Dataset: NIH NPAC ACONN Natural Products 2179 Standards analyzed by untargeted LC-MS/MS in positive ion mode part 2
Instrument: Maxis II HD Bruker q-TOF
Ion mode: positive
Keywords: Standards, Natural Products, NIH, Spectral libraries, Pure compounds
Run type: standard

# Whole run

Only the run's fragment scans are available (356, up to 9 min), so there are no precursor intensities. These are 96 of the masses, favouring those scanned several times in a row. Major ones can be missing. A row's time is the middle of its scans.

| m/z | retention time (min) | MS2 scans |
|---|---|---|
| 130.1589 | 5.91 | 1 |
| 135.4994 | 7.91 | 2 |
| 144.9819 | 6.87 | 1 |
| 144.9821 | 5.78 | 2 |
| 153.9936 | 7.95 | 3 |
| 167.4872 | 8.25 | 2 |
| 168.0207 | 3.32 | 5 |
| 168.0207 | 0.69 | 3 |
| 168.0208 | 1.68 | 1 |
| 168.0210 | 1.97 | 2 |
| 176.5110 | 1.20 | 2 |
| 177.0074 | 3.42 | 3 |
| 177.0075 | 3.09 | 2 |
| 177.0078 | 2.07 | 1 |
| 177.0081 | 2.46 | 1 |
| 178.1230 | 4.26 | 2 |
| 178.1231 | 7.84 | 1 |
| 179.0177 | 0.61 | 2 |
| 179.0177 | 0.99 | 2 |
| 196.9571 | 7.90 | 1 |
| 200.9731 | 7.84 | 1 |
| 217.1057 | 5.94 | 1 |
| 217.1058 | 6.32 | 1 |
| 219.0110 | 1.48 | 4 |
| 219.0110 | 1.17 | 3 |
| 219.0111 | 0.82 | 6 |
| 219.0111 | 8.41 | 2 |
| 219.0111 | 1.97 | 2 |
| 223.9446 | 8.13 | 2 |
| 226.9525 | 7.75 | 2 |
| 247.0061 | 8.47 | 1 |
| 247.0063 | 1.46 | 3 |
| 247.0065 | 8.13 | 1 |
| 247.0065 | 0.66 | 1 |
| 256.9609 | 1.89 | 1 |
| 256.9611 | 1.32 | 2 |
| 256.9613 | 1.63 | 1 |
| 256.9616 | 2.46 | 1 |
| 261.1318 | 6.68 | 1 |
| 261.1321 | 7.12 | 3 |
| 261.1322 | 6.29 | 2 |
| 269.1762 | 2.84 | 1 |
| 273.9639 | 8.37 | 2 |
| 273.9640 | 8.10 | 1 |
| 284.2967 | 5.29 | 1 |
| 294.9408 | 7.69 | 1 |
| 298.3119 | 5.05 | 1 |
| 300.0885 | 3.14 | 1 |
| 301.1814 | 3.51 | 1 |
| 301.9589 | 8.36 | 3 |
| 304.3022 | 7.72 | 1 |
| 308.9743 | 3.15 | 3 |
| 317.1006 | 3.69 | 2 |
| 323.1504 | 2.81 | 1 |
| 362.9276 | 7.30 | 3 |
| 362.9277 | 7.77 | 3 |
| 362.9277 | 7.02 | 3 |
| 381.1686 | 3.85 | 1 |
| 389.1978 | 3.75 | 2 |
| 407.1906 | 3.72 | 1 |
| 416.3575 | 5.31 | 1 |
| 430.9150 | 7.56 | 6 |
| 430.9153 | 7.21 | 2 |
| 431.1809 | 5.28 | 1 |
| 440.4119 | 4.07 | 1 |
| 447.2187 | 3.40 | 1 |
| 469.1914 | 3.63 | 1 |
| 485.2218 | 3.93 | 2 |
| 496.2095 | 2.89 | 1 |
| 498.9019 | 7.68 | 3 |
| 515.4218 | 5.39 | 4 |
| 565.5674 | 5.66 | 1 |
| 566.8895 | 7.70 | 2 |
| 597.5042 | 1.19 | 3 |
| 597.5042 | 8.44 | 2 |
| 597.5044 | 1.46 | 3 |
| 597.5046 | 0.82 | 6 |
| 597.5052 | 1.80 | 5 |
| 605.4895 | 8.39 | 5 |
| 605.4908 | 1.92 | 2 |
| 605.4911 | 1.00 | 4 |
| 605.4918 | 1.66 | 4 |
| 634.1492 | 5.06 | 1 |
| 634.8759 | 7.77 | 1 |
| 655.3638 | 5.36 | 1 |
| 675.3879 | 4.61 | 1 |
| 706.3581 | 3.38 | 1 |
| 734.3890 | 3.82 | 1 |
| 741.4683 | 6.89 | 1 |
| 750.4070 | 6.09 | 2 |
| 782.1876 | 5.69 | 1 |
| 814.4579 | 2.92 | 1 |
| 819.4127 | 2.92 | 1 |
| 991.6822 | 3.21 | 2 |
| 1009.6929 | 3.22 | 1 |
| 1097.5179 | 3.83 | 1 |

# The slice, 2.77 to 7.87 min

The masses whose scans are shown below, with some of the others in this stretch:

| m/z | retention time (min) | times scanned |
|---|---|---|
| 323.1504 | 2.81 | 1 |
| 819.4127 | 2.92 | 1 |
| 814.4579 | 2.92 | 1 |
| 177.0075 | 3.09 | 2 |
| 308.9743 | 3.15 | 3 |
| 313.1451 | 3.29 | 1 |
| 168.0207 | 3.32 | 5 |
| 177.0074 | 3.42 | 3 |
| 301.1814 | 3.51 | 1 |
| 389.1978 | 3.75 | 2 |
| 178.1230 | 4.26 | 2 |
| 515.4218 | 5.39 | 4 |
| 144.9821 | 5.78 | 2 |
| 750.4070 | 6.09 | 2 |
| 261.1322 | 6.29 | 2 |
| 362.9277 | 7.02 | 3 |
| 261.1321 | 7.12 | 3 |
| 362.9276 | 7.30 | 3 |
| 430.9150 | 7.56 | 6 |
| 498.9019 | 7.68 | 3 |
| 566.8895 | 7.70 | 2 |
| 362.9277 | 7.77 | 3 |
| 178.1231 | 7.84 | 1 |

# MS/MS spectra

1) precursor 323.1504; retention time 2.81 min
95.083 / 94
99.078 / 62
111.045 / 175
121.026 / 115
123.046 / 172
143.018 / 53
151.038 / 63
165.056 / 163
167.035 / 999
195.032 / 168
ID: C17H23O6+; most likely C17H22O6 as [M+H]+. No structure assigned. Confidence 0.94.
Candidates for C17H22O6 [M+H]+, with the chance of each:
- COC1CCCC(C)OC(=O)Cc2cc(O)cc(O)c2C(=O)C1 0.19
- other 0.81

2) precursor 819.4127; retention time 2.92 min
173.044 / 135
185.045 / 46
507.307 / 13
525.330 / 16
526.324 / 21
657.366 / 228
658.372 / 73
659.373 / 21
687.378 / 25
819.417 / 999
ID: C41H64NaO15+; most likely C41H64O15 as [M+Na]+. No structure assigned. Confidence 0.99. Likely class: Prenol lipids.

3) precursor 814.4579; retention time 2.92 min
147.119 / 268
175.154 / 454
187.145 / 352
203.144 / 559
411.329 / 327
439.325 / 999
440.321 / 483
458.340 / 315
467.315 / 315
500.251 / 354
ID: Appears at about the same time as scan 2, and the two masses fit one molecule, C41H64O15, as [M+Na]+ there and [M+NH4]+ here. So this ion is probably C41H68NO15+.

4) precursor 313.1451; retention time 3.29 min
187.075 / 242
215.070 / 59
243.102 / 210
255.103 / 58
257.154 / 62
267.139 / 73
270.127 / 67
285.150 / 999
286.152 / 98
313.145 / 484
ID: Ion formula C19H21O4+; adduct and structure open. Confidence 1.00.

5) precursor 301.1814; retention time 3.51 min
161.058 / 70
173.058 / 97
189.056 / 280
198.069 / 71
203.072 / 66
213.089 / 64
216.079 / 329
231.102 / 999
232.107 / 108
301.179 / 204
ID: Ion formula C19H25O3+; adduct and structure open. Confidence 0.99.

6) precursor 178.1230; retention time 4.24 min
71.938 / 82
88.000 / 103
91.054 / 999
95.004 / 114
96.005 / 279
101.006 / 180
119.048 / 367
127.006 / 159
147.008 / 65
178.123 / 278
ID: Ion formula C11H16NO+; adduct and structure open. Confidence 0.95.

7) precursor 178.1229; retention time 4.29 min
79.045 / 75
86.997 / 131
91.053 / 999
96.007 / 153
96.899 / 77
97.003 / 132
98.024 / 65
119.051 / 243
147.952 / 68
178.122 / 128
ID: Ion formula C11H16NO+; adduct and structure open. Confidence 0.91.

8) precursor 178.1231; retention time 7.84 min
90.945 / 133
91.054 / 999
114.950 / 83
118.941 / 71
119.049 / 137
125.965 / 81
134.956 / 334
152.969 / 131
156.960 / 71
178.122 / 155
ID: Ion formula C11H16NO+; adduct and structure open. Confidence 0.95.

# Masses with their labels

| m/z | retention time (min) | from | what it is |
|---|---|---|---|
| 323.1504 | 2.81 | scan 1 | probably C17H22O6 [M+H]+ |
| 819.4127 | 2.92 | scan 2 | probably C41H64O15 [M+Na]+ |
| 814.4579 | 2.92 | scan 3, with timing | probably [M+NH4]+ of the molecule that gives 819.4127 (C41H64O15) |
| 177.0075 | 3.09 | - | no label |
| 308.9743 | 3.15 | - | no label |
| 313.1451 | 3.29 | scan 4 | C19H21O4+ |
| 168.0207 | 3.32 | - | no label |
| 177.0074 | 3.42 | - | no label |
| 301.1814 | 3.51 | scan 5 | C19H25O3+ |
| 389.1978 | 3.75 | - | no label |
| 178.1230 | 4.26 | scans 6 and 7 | C11H16NO+ |
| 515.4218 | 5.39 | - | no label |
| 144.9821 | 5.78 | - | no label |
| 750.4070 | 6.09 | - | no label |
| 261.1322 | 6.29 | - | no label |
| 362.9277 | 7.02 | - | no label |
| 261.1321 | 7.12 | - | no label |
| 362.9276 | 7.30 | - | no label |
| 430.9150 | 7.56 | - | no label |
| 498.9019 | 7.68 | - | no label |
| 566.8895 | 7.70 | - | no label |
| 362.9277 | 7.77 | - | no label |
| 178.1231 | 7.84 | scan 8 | C11H16NO+ |

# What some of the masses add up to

- At 2.92 min, 2 masses probably come from one molecule, C41H64O15: 819.4127 [M+Na]+ and 814.4579 [M+NH4]+.